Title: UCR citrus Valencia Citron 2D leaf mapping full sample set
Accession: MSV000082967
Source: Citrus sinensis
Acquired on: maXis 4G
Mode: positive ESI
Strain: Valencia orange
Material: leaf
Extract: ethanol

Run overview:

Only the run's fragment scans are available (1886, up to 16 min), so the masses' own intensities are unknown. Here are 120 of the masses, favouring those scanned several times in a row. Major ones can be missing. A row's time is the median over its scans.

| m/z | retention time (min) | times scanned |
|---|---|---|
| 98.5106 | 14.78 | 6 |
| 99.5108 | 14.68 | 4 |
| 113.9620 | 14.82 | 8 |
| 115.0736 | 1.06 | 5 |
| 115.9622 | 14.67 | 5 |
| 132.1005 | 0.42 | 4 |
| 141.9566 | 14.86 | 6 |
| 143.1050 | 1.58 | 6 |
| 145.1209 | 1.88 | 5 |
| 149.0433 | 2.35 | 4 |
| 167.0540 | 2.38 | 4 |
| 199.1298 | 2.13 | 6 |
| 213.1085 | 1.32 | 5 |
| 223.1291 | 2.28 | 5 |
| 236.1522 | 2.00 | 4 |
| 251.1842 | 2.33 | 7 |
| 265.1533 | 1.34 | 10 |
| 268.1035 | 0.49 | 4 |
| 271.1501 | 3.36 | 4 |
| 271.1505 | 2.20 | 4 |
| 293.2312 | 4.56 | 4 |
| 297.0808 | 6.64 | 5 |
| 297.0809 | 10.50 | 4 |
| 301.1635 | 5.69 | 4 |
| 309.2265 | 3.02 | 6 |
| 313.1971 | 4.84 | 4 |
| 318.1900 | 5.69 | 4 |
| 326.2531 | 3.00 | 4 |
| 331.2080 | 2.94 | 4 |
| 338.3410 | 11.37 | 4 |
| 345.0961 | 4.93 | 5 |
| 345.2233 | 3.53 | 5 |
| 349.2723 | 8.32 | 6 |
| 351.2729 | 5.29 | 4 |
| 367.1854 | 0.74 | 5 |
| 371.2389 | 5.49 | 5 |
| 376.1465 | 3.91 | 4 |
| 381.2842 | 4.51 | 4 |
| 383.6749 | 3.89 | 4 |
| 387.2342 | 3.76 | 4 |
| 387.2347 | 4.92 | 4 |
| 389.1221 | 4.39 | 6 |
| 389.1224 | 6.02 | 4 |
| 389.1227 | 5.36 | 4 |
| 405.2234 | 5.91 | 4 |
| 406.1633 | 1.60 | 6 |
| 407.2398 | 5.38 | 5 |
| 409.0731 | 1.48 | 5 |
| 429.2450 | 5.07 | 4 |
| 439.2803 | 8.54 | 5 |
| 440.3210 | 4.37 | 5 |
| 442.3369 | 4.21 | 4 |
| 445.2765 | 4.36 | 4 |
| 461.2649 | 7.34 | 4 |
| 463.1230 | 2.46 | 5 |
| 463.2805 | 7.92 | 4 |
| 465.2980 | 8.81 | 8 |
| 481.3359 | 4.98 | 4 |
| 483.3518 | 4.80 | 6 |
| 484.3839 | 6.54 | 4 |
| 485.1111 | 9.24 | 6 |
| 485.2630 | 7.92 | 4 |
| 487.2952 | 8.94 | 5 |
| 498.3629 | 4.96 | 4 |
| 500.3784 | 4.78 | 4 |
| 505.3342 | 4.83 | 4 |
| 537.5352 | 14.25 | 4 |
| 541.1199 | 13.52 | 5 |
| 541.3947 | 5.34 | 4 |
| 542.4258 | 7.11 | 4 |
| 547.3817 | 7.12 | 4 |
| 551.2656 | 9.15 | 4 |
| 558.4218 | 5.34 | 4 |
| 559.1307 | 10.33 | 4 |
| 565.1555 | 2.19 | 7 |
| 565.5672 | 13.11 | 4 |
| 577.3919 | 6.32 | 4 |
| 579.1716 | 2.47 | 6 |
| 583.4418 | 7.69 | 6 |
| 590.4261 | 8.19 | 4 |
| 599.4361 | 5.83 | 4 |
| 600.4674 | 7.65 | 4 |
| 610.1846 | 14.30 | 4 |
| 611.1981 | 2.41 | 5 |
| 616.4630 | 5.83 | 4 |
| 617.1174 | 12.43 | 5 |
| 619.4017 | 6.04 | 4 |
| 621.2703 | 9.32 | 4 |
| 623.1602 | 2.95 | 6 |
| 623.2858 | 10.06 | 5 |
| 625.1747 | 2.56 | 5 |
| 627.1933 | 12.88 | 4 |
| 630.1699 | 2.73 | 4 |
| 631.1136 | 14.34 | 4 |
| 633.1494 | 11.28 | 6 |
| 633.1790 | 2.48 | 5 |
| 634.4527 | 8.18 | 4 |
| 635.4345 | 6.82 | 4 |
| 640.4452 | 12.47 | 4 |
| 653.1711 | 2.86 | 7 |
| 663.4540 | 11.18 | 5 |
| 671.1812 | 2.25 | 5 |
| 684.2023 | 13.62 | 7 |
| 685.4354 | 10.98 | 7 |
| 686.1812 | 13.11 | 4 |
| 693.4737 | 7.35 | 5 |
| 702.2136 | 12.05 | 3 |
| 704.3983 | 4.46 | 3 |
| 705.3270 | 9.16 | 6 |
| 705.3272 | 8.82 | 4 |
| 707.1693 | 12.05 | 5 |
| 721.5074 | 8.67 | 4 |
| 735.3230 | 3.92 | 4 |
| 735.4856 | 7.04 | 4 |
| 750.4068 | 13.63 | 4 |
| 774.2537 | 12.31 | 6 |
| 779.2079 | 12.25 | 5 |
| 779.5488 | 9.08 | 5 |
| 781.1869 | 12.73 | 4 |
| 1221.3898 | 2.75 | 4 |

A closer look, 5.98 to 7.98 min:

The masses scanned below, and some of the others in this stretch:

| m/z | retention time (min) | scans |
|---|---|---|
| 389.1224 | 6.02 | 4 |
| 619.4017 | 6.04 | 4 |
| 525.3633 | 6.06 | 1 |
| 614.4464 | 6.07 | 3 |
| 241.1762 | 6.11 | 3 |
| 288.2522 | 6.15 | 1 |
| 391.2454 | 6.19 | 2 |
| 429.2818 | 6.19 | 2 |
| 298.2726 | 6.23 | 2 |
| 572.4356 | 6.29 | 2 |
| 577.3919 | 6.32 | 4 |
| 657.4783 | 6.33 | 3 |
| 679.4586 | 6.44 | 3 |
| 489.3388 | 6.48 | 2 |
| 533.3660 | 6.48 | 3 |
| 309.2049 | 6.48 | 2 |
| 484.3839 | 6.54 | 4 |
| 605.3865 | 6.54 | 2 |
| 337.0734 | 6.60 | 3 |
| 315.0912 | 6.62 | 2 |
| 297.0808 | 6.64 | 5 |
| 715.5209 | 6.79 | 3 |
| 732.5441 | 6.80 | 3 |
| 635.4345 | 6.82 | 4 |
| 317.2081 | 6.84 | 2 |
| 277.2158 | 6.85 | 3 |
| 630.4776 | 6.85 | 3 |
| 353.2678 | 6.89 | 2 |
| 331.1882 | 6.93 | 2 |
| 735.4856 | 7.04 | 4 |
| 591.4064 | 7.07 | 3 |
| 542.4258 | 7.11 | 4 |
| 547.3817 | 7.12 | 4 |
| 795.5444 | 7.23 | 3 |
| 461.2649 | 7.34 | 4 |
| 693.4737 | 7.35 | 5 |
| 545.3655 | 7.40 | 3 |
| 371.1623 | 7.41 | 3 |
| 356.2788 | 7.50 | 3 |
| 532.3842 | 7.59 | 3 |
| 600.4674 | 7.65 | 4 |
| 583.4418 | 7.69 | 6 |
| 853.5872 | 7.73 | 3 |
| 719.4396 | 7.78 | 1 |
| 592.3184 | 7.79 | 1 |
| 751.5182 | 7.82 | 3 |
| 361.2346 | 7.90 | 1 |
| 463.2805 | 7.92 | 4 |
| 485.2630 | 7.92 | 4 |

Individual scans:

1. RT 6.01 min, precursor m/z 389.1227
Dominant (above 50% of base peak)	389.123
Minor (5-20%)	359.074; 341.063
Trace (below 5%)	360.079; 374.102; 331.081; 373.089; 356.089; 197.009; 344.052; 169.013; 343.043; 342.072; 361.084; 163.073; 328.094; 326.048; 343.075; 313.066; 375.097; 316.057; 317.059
[M+H]+ of 5-Demethylnobiletin (C20H20O8); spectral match. COc1ccc(-c2cc(=O)c3c(O)c(OC)c(OC)c(OC)c3o2)cc1OC.
Peaks:
  m/z 169.013 C7H5O5+
  m/z 197.009 C8H5O6+
  m/z 331.081 C17H15O7+ (loss of C3H6O)
  m/z 341.063 C18H13O7+
  m/z 359.074 C18H15O8+ (loss of C2H6)
  m/z 373.089 C19H17O8+ (loss of CH4)
  m/z 389.123 C20H21O8+ (precursor)

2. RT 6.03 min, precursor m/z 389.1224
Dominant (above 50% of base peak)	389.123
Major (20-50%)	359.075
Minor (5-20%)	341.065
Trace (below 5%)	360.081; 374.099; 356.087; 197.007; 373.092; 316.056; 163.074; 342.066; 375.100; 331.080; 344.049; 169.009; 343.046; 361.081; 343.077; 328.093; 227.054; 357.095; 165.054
Putatively 5-Demethylnobiletin (C20H20O8, [M+H]+): COc1ccc(-c2cc(=O)c3c(O)c(OC)c(OC)c(OC)c3o2)cc1OC.
Peaks:
  m/z 163.074 C10H11O2+
  m/z 165.054 C9H9O3+
  m/z 197.007 C8H5O6+
  m/z 227.054 C10H11O6+
  m/z 331.080 C17H15O7+ (loss of C3H6O)
  m/z 341.065 C18H13O7+
  m/z 343.077 C18H15O7+ (loss of C2H6O)
  m/z 357.095 C19H17O7+ (loss of CH4O)
  m/z 359.075 C18H15O8+ (loss of C2H6)
  m/z 373.092 C19H17O8+ (loss of CH4)
  m/z 389.123 C20H21O8+ (precursor)

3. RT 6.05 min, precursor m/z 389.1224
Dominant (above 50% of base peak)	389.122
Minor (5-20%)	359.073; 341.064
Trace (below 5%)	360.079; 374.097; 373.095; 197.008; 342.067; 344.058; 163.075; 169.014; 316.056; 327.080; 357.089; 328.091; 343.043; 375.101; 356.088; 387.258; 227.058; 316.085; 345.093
[M+H]+ of 5-Demethylnobiletin (C20H20O8); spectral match. COc1ccc(-c2cc(=O)c3c(O)c(OC)c(OC)c(OC)c3o2)cc1OC.
Peaks:
  m/z 163.075 C10H11O2+
  m/z 197.008 C8H5O6+
  m/z 341.064 C18H13O7+
  m/z 359.073 C18H15O8+ (loss of C2H6)
  m/z 389.122 C20H21O8+ (precursor)

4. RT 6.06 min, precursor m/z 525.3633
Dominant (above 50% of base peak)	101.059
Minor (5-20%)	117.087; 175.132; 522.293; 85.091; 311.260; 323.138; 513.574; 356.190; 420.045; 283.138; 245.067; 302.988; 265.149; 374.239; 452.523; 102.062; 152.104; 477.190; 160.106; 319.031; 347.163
Ion formula C26H53O10+; adduct and structure open.
Peaks:
  m/z 101.059 C5H9O2+
  m/z 175.132 C9H19O3+
  m/z 283.138 C11H23O8+

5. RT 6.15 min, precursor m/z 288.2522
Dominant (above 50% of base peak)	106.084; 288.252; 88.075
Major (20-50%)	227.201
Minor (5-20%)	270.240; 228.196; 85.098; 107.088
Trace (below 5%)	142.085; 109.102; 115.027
Putatively Lauryl diethanolamide (C16H33NO3, [M+H]+): C(CO)N(CCO)C(=O)CCCCCCCCCCC The spectrum does not place double bonds or branches.
Peaks:
  m/z 88.075 C4H10NO+
  m/z 109.102 C8H13+
  m/z 227.201 C14H27O2+ (loss of C2H7NO)
  m/z 288.252 C16H34NO3+ (precursor)

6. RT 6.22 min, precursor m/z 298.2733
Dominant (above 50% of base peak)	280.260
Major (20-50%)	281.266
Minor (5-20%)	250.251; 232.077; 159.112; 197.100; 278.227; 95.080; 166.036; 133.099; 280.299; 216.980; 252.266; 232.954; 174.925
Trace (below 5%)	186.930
Ion formula C18H36NO2+; adduct and structure open.
Peaks:
  m/z 250.251 C17H32N+ (loss of CH4O2)
  m/z 252.266 C17H34N+ (loss of CH2O2)
  m/z 280.260 C18H34NO+ (loss of H2O)

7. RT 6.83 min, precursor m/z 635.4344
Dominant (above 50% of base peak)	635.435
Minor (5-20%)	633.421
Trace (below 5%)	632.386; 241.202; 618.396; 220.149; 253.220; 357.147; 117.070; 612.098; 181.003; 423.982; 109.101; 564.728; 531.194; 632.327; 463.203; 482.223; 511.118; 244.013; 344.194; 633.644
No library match. Formula: undetermined. Small ions: 117.070 C9H9+, 109.101 C8H13+.

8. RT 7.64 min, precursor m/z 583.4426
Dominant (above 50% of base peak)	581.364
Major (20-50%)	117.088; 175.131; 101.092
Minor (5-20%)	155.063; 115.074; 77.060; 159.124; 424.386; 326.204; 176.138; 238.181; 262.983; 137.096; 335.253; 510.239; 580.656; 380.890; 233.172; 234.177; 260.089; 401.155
Best ion formula, uncertain: C30H63O10+. This scan alone may not settle the call. Much of the strong signal is not assigned to this ion.

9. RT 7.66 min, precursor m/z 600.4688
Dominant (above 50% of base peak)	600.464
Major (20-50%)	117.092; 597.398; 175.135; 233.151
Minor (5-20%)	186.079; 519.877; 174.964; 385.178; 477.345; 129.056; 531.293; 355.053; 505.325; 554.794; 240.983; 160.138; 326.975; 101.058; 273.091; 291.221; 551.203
Best ion formula, uncertain: C30H66NO10+. This scan alone may not settle the call.

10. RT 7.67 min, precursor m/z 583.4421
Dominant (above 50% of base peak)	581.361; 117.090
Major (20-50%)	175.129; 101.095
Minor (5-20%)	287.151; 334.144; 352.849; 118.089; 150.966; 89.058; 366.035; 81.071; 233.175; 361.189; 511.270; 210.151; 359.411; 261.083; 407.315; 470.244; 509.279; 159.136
Ion formula C30H63O10+; adduct and structure open.

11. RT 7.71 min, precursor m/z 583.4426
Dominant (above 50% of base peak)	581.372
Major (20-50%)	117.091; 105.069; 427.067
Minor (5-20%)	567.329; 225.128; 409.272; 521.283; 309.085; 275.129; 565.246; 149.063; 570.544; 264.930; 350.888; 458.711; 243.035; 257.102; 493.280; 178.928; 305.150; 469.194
Best ion formula, uncertain: C30H63O10+. Much of the strong signal is not assigned to this ion.

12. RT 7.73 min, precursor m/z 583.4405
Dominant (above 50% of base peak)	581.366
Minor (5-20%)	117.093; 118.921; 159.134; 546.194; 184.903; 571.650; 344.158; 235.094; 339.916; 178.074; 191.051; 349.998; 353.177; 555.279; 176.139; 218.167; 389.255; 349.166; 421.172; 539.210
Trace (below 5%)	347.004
Best ion formula, uncertain: C30H63O10+. Much of the strong signal is not assigned to this ion.

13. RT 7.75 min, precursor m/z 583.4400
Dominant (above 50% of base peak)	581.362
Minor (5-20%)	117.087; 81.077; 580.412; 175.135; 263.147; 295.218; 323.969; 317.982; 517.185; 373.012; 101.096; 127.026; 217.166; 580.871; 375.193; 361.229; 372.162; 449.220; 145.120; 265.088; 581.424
Best ion formula, uncertain: C30H63O10+. This scan alone may not settle the call. Much of the strong signal is not assigned to this ion.

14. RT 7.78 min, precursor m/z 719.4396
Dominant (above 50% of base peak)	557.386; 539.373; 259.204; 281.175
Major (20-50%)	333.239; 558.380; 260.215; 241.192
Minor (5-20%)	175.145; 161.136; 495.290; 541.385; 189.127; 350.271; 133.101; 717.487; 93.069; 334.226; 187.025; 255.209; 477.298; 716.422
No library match. Formula: undetermined. Mass differences fit C6H10O5 to 557.386, C6H12O6 to 539.373. Small ions: 133.101 C10H13+.

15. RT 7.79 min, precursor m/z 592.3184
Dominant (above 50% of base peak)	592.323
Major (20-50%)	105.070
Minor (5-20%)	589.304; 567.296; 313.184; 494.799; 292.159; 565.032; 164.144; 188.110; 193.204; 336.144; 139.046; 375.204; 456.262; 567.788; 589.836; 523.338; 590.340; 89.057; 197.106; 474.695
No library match. Formula: undetermined. Small ions: 164.144 C11H18N+, 105.070 C8H9+.

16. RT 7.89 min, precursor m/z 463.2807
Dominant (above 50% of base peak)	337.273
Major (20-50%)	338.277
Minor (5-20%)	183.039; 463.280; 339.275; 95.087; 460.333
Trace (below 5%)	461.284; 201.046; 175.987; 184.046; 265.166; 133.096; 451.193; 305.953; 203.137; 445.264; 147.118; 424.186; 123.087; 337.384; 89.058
[M+H]+ of C23H43O7P; a weak lead is CCCCCC=CCC=CCCCCCCCC(=O)OCC(O)COP(=O)(O)OCC or something close to it. This scan alone may not settle the call.
Peaks:
  m/z 95.087 C7H11+
  m/z 337.273 C21H37O3+
  m/z 463.280 C23H44O7P+ (precursor)

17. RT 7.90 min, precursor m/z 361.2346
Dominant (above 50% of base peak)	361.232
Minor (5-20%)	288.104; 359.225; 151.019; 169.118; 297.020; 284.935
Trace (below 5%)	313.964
Best ion formula, uncertain: C20H34NaO4+. This scan alone may not settle the call.

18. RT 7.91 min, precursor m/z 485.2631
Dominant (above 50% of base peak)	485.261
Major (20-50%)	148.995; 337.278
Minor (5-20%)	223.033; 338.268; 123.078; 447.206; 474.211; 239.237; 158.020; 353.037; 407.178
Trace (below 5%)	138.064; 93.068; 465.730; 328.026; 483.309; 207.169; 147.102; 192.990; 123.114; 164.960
Appears at about the same time as scan 16, and the two masses fit one molecule, C23H43O7P, as [M+H]+ there and [M+Na]+ here. So this ion is probably C23H43NaO7P+.

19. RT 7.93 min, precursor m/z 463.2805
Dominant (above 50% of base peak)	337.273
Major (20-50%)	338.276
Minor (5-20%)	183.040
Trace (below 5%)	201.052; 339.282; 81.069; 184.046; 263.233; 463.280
[M+H]+ of C23H43O7P; a weak lead is CCCCCC=CCC=CCCCCCCCC(=O)OCC(O)COP(=O)(O)OCC or something close to it. Likely class: Glycerophospholipids.
Peaks:
  m/z 183.040 C5H12O5P+
  m/z 337.273 C21H37O3+
  m/z 463.280 C23H44O7P+ (precursor)

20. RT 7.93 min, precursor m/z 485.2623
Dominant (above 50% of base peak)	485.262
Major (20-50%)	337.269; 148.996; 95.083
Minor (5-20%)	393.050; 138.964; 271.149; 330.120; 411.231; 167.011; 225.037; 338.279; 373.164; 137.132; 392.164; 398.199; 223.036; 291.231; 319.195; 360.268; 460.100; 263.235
Elutes with scan 16, and the two masses fit one molecule, C23H43O7P, as [M+H]+ there and [M+Na]+ here. Likely CCCCCC=CCC=CCCCCCCCC(=O)OCC(O)COP(=O)(O)OCC or a close isomer (C23H43O7P, [M+Na]+).
Peaks:
  m/z 137.132 C10H17+
  m/z 148.996 C2H7NaO4P+
  m/z 337.269 C19H38NaO3+
  m/z 485.262 C23H43NaO7P+ (precursor)

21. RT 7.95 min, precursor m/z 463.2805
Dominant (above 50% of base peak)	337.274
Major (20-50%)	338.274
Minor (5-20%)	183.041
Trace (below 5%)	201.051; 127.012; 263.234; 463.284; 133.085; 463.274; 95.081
Comes out with scan 20, and together they fit one molecule, C23H43O7P, as [M+Na]+ there and [M+H]+ here. [M+H]+ of C23H43O7P; a weak lead is CCCCCC=CCC=CCCCCCCCC(=O)OCC(O)COP(=O)(O)OCC or something close to it.
Peaks:
  m/z 183.041 C5H12O5P+
  m/z 201.051 C5H14O6P+
  m/z 337.274 C21H37O3+
  m/z 463.284 C23H44O7P+ (precursor)
Candidates for C23H43O7P [M+H]+, with the chance of each:
  CCCCCC=CCC=CCCCCCCCC(=O)OCC(O)COP(=O)(O)OCC, p=0.41
  CCCCCC=CCC=CCCCCCCCC(=O)OC(CO)COP(=O)(O)OCC (in silico), p=0.05
  none of these, p=0.54

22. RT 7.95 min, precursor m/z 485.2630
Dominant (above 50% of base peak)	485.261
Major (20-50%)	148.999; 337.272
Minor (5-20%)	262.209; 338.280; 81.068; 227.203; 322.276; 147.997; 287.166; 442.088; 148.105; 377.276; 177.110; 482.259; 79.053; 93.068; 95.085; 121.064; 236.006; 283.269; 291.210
Comes out with scan 16, and together they fit one molecule, C23H43O7P, as [M+H]+ there and [M+Na]+ here. The ion is then C23H43NaO7P+.
Peaks:
  m/z 79.053 C6H7+
  m/z 95.085 C7H11+
  m/z 121.064 C8H9O+
  m/z 291.210 C22H27+
  m/z 485.261 C23H43NaO7P+ (precursor)
Candidates for C23H43O7P [M+Na]+, with the chance of each:
  CCCCCC=CCC=CCCCCCCCC(=O)OCC(O)COP(=O)(O)OCC, p=0.38
  none of these, p=0.62

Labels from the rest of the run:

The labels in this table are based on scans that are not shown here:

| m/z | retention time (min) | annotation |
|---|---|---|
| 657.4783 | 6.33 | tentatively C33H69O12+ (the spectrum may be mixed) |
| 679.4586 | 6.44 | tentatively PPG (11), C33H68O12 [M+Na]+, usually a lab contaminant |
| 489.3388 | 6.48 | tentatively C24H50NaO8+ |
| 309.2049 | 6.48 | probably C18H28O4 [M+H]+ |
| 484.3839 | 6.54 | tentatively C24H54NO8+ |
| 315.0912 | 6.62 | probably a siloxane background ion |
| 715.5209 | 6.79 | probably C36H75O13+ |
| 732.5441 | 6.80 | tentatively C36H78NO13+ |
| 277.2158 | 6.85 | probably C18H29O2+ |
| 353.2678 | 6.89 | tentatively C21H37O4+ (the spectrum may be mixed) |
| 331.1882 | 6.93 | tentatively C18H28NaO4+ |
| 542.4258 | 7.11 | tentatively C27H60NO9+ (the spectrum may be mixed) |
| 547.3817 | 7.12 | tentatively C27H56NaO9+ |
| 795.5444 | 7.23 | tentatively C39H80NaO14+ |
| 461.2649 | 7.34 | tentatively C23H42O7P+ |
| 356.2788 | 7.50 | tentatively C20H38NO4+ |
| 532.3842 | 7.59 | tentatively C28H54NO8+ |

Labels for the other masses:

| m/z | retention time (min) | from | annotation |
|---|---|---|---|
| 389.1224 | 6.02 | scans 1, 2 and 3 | putatively 5-Demethylnobiletin, C20H20O8 [M+H]+ |
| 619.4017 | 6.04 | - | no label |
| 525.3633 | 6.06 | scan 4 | C26H53O10+ |
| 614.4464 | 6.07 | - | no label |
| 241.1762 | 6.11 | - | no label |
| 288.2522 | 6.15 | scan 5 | putatively Lauryl diethanolamide or an isomer, C16H33NO3 [M+H]+, usually a lab contaminant |
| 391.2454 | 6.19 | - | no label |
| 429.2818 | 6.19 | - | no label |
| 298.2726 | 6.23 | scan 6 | C18H36NO2+ |
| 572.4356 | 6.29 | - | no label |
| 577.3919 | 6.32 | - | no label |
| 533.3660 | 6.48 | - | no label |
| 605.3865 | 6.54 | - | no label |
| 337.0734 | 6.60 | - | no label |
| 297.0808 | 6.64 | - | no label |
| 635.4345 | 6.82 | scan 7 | no label |
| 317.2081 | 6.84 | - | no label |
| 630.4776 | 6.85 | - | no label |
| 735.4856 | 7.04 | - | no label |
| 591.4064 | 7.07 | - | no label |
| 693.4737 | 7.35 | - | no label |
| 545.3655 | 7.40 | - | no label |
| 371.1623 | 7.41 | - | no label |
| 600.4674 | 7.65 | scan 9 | tentatively C30H66NO10+ |
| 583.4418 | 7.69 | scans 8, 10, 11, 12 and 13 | tentatively C30H63O10+ (the spectrum may be mixed) |
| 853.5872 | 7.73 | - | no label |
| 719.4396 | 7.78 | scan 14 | no label |
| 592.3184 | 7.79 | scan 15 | no label |
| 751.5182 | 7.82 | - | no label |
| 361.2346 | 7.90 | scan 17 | tentatively C20H34NaO4+ |
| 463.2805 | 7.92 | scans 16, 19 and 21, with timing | probably [M+H]+ of the molecule that gives 485.2630 (likely CCCCCC=CCC=CCCCCCCCC(=O)OCC(O)COP(=O)(O)OCC or an isomer) |
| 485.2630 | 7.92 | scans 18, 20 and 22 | likely CCCCCC=CCC=CCCCCCCCC(=O)OCC(O)COP(=O)(O)OCC or an isomer, C23H43O7P [M+Na]+ |

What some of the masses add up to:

- At 7.92 min, 2 masses probably come from one molecule, likely CCCCCC=CCC=CCCCCCCCC(=O)OCC(O)COP(=O)(O)OCC or an isomer (C23H43O7P): 485.2630 [M+Na]+ and 463.2805 [M+H]+.